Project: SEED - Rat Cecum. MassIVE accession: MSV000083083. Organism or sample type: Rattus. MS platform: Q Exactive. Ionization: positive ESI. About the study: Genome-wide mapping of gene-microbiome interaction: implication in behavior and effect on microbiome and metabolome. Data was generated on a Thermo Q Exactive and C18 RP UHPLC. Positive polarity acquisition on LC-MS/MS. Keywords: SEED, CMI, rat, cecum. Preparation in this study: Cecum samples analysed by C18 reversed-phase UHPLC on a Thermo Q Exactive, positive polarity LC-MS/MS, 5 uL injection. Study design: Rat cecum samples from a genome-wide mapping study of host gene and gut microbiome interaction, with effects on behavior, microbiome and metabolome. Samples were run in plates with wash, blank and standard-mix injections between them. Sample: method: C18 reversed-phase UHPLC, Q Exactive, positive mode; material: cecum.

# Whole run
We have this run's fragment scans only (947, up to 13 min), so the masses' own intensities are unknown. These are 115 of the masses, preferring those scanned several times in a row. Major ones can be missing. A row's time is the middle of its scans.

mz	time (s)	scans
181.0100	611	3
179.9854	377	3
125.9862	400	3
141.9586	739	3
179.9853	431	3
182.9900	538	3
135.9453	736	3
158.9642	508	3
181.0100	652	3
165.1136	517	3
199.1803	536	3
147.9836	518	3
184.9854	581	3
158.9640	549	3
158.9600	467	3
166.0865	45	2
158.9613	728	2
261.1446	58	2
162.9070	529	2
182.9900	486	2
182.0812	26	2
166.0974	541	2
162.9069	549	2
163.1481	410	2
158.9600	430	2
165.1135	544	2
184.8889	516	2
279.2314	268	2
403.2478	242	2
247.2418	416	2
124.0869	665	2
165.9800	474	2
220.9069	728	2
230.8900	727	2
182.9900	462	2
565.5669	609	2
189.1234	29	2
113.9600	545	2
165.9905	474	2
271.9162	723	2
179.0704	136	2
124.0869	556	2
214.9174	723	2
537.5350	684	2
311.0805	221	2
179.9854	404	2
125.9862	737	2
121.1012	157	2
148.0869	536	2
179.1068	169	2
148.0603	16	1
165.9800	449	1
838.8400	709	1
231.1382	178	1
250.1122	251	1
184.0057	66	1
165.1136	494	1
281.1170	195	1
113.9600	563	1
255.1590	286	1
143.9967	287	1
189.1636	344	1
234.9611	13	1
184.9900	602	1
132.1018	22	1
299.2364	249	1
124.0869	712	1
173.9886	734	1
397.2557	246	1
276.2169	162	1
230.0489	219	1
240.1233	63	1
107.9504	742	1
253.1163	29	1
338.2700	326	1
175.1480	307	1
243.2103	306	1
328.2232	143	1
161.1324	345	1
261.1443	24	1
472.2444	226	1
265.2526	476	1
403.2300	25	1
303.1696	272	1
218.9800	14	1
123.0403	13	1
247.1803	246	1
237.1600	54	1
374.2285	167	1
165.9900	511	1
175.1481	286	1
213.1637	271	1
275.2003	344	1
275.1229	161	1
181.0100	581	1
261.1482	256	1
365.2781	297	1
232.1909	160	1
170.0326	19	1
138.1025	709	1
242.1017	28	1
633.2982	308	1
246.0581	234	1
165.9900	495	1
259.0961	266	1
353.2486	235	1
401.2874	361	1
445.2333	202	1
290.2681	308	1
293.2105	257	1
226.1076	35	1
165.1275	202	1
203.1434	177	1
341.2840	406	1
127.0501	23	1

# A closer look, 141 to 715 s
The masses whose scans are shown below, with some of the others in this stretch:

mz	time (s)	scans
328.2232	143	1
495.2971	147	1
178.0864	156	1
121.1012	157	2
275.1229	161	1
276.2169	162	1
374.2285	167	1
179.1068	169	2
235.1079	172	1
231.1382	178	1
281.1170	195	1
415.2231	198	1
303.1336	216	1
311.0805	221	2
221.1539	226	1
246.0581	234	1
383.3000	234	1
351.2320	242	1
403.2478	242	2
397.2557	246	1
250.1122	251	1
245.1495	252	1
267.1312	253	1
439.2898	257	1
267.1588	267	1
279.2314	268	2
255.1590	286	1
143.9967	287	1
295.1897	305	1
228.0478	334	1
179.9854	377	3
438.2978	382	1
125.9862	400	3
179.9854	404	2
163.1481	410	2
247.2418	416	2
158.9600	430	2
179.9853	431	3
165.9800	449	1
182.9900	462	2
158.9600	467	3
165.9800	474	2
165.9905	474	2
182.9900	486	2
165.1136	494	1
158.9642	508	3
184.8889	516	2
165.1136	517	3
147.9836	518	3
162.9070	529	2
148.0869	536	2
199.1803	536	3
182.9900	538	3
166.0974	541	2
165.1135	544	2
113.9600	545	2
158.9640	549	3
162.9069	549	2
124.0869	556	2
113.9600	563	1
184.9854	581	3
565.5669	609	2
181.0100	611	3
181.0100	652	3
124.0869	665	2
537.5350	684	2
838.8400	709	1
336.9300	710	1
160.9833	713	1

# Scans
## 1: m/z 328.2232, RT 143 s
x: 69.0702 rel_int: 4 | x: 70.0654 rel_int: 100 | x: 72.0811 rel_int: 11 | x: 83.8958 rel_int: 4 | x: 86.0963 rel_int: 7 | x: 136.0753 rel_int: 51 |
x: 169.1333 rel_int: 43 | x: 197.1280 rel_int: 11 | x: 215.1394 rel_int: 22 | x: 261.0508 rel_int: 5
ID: C16H30N3O4+; most likely C16H29N3O4 as [M+H]+. No structure assigned. Estimated probability 0.99.
Structure candidates for C16H29N3O4 [M+H]+, most likely first: Pro-Val-Ile, CCC(C)C(NC(=O)C(NC(=O)C1CCCN1)C(C)C)C(=O)O (8%); Diprotin B, CC(C)CC(NC(=O)C1CCCN1C(=O)C(N)C(C)C)C(=O)O (5%); something else (87%)
Peak formulas, by exact mass: 215.1394: C10H19N2O3+; 197.1280: C10H17N2O2+; 169.1333: C9H17N2O+; 136.0753: C8H10NO+; 86.0963: C5H12N+; 72.0811: C4H10N+; 70.0654: C4H8N+; 69.0702: C5H9+

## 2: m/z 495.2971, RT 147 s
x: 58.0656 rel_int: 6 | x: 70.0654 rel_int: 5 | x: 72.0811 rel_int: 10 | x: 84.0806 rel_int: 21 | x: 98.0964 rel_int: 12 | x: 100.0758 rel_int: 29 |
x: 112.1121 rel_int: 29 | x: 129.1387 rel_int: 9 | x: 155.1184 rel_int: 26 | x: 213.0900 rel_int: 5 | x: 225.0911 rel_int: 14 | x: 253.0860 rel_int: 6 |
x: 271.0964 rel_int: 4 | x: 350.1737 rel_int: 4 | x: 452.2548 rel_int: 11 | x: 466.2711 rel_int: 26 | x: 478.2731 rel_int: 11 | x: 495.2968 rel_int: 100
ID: C28H39N4O4+; most likely C28H38N4O4 as [M+H]+. No structure assigned. Estimated probability 0.95. Likely class: Macrolactams.
Structure candidates for C28H38N4O4 [M+H]+, most likely first: O=C1CC2NCCCNCCCCN(CCCN1)C(=O)CCc1ccc(O)c(c1)Oc1ccc2cc1 (in silico) (18%); something else (82%)
Peak formulas, by exact mass: 495.2968: C28H39N4O4+ (precursor); 466.2711: C27H36N3O4+ (loss of CH3N); 452.2548: C26H34N3O4+ (loss of C2H5N); 271.0964: C16H15O4+; 253.0860: C16H13O3+; 225.0911: C15H13O2+; 213.0900: C12H11N3O+•; 155.1184: C8H15N2O+; 129.1387: C7H17N2+; 112.1121: C7H14N+; 100.0758: C5H10NO+; 98.0964: C6H12N+; 84.0806: C5H10N+; 72.0811: C4H10N+; 70.0654: C4H8N+; 58.0656: C3H8N+

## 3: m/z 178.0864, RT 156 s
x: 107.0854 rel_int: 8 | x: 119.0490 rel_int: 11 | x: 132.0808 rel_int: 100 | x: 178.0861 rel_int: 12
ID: C10H12NO2+; most likely C10H11NO2 as [M+H]+. No structure assigned. Estimated probability 0.95.
Structure candidates for C10H11NO2 [M+H]+, most likely first: 1,2,3,4-Tetrahydroisoquinoline-3-carboxylic acid, O=C(O)C1Cc2ccccc2CN1 (12%); O=C(O)C1NCCc2ccccc21 (3%); something else (85%)
Peak formulas, by exact mass: 178.0861: C10H12NO2+ (precursor); 132.0808: C9H10N+ (loss of CH2O2); 119.0490: C8H7O+ (loss of C2H5NO); 107.0854: C8H11+ (loss of C2HNO2)

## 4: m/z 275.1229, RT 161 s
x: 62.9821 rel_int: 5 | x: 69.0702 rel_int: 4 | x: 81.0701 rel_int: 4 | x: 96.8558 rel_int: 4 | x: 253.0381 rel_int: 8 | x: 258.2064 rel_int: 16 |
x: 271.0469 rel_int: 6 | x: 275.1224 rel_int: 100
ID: By mass alone: 81.0701 C6H9+, 69.0702 C5H9+.

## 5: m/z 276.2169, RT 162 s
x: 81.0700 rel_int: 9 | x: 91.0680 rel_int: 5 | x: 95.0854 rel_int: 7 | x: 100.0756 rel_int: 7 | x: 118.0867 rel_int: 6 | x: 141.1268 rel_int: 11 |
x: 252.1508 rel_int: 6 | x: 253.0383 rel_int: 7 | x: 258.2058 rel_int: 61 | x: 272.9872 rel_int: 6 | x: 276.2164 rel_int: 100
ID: The ion is C14H30NO4+. Estimated probability 0.94.
Structure candidates for C14H29NO4 [M+H]+, most likely first: 2-(hydroxymethyl)-1-octylpiperidine-3,4,5-triol, CCCCCCCCN1CC(O)C(O)C(O)C1CO (12%); CCCCCCCCC(O)C1NC(CO)C(O)C1O (10%); 2,5-bis(hydroxymethyl)-1-octylpyrrolidine-3,4-diol, CCCCCCCCN1C(CO)C(O)C(O)C1CO (8%); something else (70%)
Peak formulas, by exact mass: 276.2164: C14H30NO4+ (precursor); 258.2058: C14H28NO3+ (loss of H2O); 141.1268: C9H17O+; 118.0867: C5H12NO2+; 100.0756: C5H10NO+; 95.0854: C7H11+; 81.0700: C6H9+

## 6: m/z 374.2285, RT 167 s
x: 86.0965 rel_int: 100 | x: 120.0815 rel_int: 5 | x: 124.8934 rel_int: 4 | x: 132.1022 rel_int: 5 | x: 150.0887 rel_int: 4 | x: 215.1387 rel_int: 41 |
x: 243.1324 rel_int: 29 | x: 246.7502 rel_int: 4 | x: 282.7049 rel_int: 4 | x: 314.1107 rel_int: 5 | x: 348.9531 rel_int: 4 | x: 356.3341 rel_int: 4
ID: C17H32N3O6+; most likely C17H31N3O6 as [M+H]+. No structure assigned. Estimated probability 0.93.
Peak formulas, by exact mass: 215.1387: C10H19N2O3+; 132.1022: C6H14NO2+; 120.0815: C8H10N+; 86.0965: C5H12N+

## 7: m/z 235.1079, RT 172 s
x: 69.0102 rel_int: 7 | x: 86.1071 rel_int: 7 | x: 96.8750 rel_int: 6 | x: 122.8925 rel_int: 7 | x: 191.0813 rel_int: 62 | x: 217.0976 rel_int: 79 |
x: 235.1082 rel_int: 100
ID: C12H15N2O3+; most likely C12H14N2O3 as [M+H]+. No structure assigned. Estimated probability 0.88.
Structure candidates for C12H14N2O3 [M+H]+, most likely first: 3-amino-4-(2-oxopiperidin-1-yl)benzoic acid, Nc1cc(C(=O)O)ccc1N1CCCCC1=O (9%); Cc1cc(NCCO)c2c(O)c(O)ccc2n1 (in silico) (6%); Cc1cc(C(=O)O)cc2[nH]c(CC(C)O)nc12 (in silico) (3%); something else (82%)
Peak formulas, by exact mass: 235.1082: C12H15N2O3+ (precursor); 217.0976: C12H13N2O2+ (loss of H2O); 191.0813: C10H11N2O2+ (loss of C2H4O)

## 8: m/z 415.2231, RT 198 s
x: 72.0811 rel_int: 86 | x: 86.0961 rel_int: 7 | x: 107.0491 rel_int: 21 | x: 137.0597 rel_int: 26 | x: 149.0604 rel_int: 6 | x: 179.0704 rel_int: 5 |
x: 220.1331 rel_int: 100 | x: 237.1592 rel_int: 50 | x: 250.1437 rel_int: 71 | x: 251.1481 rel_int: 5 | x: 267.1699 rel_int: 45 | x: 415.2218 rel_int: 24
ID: C23H31N2O5+; most likely C23H30N2O5 as [M+H]+. No structure assigned. Estimated probability 1.00. Likely class: Phenols.
Structure candidates for C23H30N2O5 [M+H]+, most likely first: COc1cc(CCC(=O)NCCCCNC(=O)CCc2ccc(O)cc2)ccc1O (in silico) (21%); something else (79%)
Peak formulas, by exact mass: 415.2218: C23H31N2O5+ (precursor); 267.1699: C14H23N2O3+; 250.1437: C14H20NO3+; 237.1592: C13H21N2O2+; 220.1331: C13H18NO2+; 179.0704: C10H11O3+; 149.0604: C9H9O2+; 137.0597: C8H9O2+; 107.0491: C7H7O+; 86.0961: C5H12N+; 72.0811: C4H10N+

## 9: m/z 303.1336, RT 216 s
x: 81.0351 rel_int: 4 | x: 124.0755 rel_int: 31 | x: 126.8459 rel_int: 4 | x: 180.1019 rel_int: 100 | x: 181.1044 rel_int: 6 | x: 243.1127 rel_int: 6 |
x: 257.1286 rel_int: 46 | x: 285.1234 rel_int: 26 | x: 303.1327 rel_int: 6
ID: C16H19N2O4+; most likely C16H18N2O4 as [M+H]+. No structure assigned. Estimated probability 0.91.
Structure candidates for C16H18N2O4 [M+H]+, most likely first: C=CC1=C(C)C(=CC2=C(C)C(CCC(=O)O)C(=O)N2)NC1=O (17%); something else (83%)
Peak formulas, by exact mass: 303.1327: C16H19N2O4+ (precursor); 285.1234: C16H17N2O3+ (loss of H2O); 257.1286: C15H17N2O2+ (loss of CH2O2); 243.1127: C14H15N2O2+ (loss of C2H4O2); 180.1019: C10H14NO2+; 124.0755: C7H10NO+

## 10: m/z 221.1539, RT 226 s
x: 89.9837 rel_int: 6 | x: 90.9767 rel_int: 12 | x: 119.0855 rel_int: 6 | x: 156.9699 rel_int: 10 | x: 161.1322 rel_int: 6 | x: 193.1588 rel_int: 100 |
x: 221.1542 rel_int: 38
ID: Best ion formula, uncertain: C14H21O2+. Estimated probability 0.58.
Peak formulas, by exact mass: 221.1542: C14H21O2+ (precursor); 193.1588: C13H21O+ (loss of CO); 161.1322: C12H17+ (loss of C2H4O2); 119.0855: C9H11+

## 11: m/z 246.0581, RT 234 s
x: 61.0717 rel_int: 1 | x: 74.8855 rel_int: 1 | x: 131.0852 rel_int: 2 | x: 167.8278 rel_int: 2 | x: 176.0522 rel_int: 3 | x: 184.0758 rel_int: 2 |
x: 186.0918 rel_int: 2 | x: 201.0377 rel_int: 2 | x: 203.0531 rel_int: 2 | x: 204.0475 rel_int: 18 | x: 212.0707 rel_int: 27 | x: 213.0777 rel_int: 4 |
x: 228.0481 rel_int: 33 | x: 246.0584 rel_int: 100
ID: C13H12NO2S+; most likely C13H11NO2S as [M+H]+. No structure assigned. Estimated probability 0.93.
Peak formulas, by exact mass: 246.0584: C13H12NO2S+ (precursor); 228.0481: C13H10NOS+ (loss of H2O); 213.0777: C13H11NO2+•; 212.0707: C13H10NO2+ (loss of H2S); 204.0475: C11H10NOS+ (loss of C2H2O); 203.0531: C12H11OS+ (loss of HNCO); 201.0377: C12H9OS+ (loss of CH3NO); 186.0918: C12H12NO+ (loss of COS); 184.0758: C12H10NO+ (loss of CH2OS); 176.0522: C10H10NS+ (loss of C3H2O2); 131.0852: C10H11+

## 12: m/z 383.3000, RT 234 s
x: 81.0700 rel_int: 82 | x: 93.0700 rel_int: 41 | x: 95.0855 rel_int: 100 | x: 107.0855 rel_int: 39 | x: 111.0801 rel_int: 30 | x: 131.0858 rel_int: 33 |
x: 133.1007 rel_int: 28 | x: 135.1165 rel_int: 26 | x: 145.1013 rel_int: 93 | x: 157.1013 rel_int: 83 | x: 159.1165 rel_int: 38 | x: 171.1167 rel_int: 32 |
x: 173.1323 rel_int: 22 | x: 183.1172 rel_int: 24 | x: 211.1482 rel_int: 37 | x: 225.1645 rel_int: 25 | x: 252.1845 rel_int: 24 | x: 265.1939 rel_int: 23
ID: By mass alone: 173.1323 C13H17+, 171.1167 C13H15+, 159.1165 C12H15+, 157.1013 C12H13+, 145.1013 C11H13+, 135.1165 C10H15+, 133.1007 C10H13+, 131.0858 C10H11+, 111.0801 C7H11O+, 107.0855 C8H11+, 95.0855 C7H11+, 93.0700 C7H9+, 81.0700 C6H9+.

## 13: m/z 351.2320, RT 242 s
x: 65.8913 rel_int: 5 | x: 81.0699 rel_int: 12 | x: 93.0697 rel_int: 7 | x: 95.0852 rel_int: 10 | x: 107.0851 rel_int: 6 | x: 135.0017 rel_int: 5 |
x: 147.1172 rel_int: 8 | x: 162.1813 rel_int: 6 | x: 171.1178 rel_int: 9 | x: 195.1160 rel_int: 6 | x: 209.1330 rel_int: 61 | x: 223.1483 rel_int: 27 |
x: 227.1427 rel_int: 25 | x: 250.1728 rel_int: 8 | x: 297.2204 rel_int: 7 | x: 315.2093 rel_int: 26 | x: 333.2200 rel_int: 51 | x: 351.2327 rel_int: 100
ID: The ion is C24H31O2+. Estimated probability 0.99. Likely class: Steroids and steroid derivatives.
Peak formulas, by exact mass: 351.2327: C24H31O2+ (precursor); 333.2200: C24H29O+ (loss of H2O); 297.2204: C21H29O+ (loss of C3H2O); 227.1427: C16H19O+; 223.1483: C17H19+; 209.1330: C16H17+; 195.1160: C15H15+; 171.1178: C13H15+; 147.1172: C11H15+; 107.0851: C8H11+; 95.0852: C7H11+; 93.0697: C7H9+; 81.0699: C6H9+

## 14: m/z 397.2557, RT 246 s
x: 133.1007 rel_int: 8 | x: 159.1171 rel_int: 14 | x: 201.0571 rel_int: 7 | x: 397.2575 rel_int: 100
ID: Best ion formula, uncertain: C20H38NaO6+. This ion alone may not settle the call. Estimated probability 0.57.
Peak formulas, by exact mass: 397.2575: C20H38NaO6+ (precursor); 159.1171: C12H15+; 133.1007: C10H13+

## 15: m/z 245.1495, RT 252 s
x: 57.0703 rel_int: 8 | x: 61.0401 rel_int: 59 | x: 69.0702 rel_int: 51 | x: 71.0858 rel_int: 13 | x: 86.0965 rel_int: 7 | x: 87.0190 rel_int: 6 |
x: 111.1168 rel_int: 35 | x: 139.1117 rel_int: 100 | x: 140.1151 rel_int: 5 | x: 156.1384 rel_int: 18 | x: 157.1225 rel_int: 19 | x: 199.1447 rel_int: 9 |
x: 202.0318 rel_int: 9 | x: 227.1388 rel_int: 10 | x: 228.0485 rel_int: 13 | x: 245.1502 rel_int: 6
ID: [M+H]+ of C11H20N2O4; best candidate, uncertain: 2-(carbamoylcarbamoyl)-2-ethyl-3-methylhexanoic acid, CCCC(C)C(CC)(C(=O)O)C(=O)NC(N)=O. Estimated probability 0.67. Likely class: Carboxylic acids and derivatives.
Structure candidates for C11H20N2O4 [M+H]+, most likely first: 2-(carbamoylcarbamoyl)-2-ethyl-3-methylhexanoic acid, CCCC(C)C(CC)(C(=O)O)C(=O)NC(N)=O (67%); something else (33%)
Peak formulas, by exact mass: 245.1502: C11H21N2O4+ (precursor); 227.1388: C11H19N2O3+ (loss of H2O); 199.1447: C10H19N2O2+ (loss of CH2O2); 157.1225: C9H17O2+ (loss of C2H4N2O2); 156.1384: C9H18NO+ (loss of C2H3NO3); 139.1117: C9H15O+; 111.1168: C8H15+; 87.0190: C2H3N2O2+; 86.0965: C5H12N+; 71.0858: C5H11+; 69.0702: C5H9+; 57.0703: C4H9+

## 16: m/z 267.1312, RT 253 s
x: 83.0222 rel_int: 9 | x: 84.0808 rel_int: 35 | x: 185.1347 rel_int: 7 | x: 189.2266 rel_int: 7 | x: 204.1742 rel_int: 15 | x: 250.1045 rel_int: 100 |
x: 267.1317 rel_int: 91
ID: Appears at about the same time as scan 15, and the two masses fit one molecule, C11H20N2O4, as [M+H]+ there and [M+Na]+ here. That would make the ion C11H20N2NaO4+.
Structure candidates for C11H20N2O4 [M+Na]+, most likely first: 10-(carbamoylamino)-10-oxodecanoic acid, NC(=O)NC(=O)CCCCCCCCC(=O)O (7%); 2-(carbamoylcarbamoyl)-2-ethyl-3-methylhexanoic acid, CCCC(C)C(CC)(C(=O)O)C(=O)NC(N)=O (4%); something else (89%)
Peak formulas, by exact mass: 267.1317: C11H20N2NaO4+ (precursor); 250.1045: C11H17NNaO4+ (loss of NH3); 84.0808: C5H10N+

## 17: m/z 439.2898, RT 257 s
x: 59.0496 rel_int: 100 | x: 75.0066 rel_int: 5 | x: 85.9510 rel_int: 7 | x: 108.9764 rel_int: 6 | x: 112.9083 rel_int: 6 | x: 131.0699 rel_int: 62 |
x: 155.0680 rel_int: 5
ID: Best ion formula, uncertain: C21H43O9+. Estimated probability 0.52.
Structure candidates for C21H42O9 [M+H]+, most likely first: CC(O)COC(C)COC(C)COC(C)COC(C)COC(C)COC(C)C(=O)O (in silico) (12%); something else (88%)
Peak formulas, by exact mass: 131.0699: C6H11O3+; 59.0496: C3H7O+

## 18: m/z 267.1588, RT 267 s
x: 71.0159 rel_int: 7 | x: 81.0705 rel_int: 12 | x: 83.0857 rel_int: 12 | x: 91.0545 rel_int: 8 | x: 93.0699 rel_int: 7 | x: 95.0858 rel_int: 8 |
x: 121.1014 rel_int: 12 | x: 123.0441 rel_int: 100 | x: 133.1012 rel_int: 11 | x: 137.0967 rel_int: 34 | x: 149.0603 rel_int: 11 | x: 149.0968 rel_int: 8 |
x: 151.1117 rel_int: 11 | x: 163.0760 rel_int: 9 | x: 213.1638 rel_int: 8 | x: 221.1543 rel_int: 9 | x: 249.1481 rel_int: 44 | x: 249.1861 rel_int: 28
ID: The ion is C15H23O4+. Estimated probability 1.00.
Peak formulas, by exact mass: 249.1481: C15H21O3+ (loss of H2O); 221.1543: C14H21O2+ (loss of CH2O2); 163.0760: C10H11O2+; 151.1117: C10H15O+; 149.0968: C10H13O+; 149.0603: C9H9O2+; 137.0967: C9H13O+; 133.1012: C10H13+; 123.0441: C7H7O2+; 121.1014: C9H13+; 95.0858: C7H11+; 93.0699: C7H9+; 91.0545: C7H7+; 83.0857: C6H11+; 81.0705: C6H9+

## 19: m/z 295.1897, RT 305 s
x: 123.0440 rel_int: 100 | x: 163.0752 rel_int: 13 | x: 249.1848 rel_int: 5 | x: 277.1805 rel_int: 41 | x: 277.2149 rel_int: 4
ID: C17H27O4+; most likely C17H26O4 as [M+H]+. No structure assigned. Estimated probability 0.99.
Structure candidates for C17H26O4 [M+H]+, most likely first: O=C(O)CCCCCCCCCCc1cc(O)cc(O)c1 (in silico) (20%); 11-(3,4-dihydroxyphenyl)undecanoic acid, O=C(O)CCCCCCCCCCc1ccc(O)c(O)c1 (4%); something else (76%)
Peak formulas, by exact mass: 277.1805: C17H25O3+ (loss of H2O); 249.1848: C16H25O2+ (loss of CH2O2); 163.0752: C10H11O2+; 123.0440: C7H7O2+

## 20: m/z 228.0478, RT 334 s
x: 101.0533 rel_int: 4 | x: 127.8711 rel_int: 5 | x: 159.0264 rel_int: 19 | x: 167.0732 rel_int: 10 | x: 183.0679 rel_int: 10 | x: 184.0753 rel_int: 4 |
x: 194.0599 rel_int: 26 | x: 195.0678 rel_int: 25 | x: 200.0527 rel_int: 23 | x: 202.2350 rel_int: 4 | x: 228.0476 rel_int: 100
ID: The ion is C13H10NOS+. Estimated probability 1.00.
Peak formulas, by exact mass: 228.0476: C13H10NOS+ (precursor); 200.0527: C12H10NS+ (loss of CO); 195.0678: C13H9NO+•; 194.0599: C13H8NO+ (loss of H2S); 184.0753: C12H10NO+ (loss of CS); 183.0679: C12H9NO+•; 167.0732: C12H9N+•; 159.0264: C10H7S+ (loss of C3H3NO)

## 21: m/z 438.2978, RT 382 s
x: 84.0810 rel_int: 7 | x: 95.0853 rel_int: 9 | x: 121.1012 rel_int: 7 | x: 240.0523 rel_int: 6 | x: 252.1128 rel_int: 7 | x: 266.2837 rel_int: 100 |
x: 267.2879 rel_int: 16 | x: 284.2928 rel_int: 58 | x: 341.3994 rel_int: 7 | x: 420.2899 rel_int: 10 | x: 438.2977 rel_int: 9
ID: Likely the lipid LPE O-16:1 (C21H44NO6P, [M+H]+). Estimated probability 0.89.
Peak formulas, by exact mass: 438.2977: C21H45NO6P+ (precursor); 266.2837: C18H36N+; 121.1012: C9H13+; 95.0853: C7H11+; 84.0810: C5H10N+

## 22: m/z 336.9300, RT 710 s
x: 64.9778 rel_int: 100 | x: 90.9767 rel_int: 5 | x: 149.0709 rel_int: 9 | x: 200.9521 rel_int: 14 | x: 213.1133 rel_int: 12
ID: Likely inorganic or metal-containing ion. Estimated probability 0.80.

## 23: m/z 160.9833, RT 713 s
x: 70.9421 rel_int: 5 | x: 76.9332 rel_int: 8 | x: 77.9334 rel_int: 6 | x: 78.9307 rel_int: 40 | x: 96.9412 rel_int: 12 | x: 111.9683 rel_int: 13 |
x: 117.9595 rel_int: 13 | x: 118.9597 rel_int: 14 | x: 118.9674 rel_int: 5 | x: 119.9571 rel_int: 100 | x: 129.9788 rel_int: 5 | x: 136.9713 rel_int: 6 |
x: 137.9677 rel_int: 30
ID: Likely inorganic or metal-containing ion. Estimated probability 0.80.

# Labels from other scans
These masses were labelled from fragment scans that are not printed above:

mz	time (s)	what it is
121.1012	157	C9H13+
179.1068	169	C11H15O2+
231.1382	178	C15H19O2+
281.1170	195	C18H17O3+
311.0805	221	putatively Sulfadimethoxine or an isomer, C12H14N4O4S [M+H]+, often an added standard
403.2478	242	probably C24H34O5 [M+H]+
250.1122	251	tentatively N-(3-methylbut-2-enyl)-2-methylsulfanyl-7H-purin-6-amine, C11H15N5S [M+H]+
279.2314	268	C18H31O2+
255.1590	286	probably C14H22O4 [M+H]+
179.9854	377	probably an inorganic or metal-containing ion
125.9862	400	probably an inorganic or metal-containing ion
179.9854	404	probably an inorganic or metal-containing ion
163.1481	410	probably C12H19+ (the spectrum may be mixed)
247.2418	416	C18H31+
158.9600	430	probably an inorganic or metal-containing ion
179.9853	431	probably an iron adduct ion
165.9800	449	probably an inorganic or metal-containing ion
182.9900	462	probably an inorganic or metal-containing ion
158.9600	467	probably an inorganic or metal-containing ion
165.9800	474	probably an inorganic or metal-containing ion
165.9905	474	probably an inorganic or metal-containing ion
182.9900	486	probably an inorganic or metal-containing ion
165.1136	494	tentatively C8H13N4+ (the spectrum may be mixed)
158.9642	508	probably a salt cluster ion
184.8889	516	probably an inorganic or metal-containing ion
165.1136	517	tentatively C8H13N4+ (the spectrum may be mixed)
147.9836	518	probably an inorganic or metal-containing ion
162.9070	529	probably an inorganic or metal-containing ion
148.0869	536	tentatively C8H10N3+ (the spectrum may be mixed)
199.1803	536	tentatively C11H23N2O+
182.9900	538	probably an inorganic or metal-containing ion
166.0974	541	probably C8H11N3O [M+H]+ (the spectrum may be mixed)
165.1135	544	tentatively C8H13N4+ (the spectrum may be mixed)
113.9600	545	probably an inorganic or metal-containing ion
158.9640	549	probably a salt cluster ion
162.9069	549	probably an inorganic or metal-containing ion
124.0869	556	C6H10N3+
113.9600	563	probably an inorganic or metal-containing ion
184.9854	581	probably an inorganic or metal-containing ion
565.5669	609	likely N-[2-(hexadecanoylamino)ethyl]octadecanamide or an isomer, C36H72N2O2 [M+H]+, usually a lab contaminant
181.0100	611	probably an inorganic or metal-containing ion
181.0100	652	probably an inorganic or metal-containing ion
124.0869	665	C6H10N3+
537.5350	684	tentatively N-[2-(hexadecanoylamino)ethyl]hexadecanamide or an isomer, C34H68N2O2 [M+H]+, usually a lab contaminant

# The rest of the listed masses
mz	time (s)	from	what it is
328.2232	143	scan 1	probably C16H29N3O4 [M+H]+
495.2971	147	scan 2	probably C28H38N4O4 [M+H]+
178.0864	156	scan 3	probably C10H11NO2 [M+H]+
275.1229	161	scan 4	unknown
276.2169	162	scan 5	C14H30NO4+
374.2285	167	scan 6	probably C17H31N3O6 [M+H]+
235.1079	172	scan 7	probably C12H14N2O3 [M+H]+
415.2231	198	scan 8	probably C23H30N2O5 [M+H]+
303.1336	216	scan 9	probably C16H18N2O4 [M+H]+
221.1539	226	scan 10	tentatively C14H21O2+
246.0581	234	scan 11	probably C13H11NO2S [M+H]+
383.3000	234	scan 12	unknown
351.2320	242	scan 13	C24H31O2+
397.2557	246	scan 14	tentatively C20H38NaO6+
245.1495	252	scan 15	tentatively 2-(carbamoylcarbamoyl)-2-ethyl-3-methylhexanoic acid, C11H20N2O4 [M+H]+
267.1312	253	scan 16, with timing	probably [M+Na]+ of the molecule that gives 245.1495 (C11H20N2O4)
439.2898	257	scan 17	tentatively C21H43O9+
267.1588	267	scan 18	C15H23O4+
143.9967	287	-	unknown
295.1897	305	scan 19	probably C17H26O4 [M+H]+
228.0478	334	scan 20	C13H10NOS+
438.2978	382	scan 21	likely LPE O-16:1, C21H44NO6P [M+H]+
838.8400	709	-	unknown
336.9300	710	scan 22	probably an inorganic or metal-containing ion
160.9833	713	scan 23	probably an inorganic or metal-containing ion

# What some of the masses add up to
- At 252 s, 2 masses probably come from one molecule, tentatively 2-(carbamoylcarbamoyl)-2-ethyl-3-methylhexanoic acid (C11H20N2O4): 245.1495 [M+H]+ and 267.1312 [M+Na]+.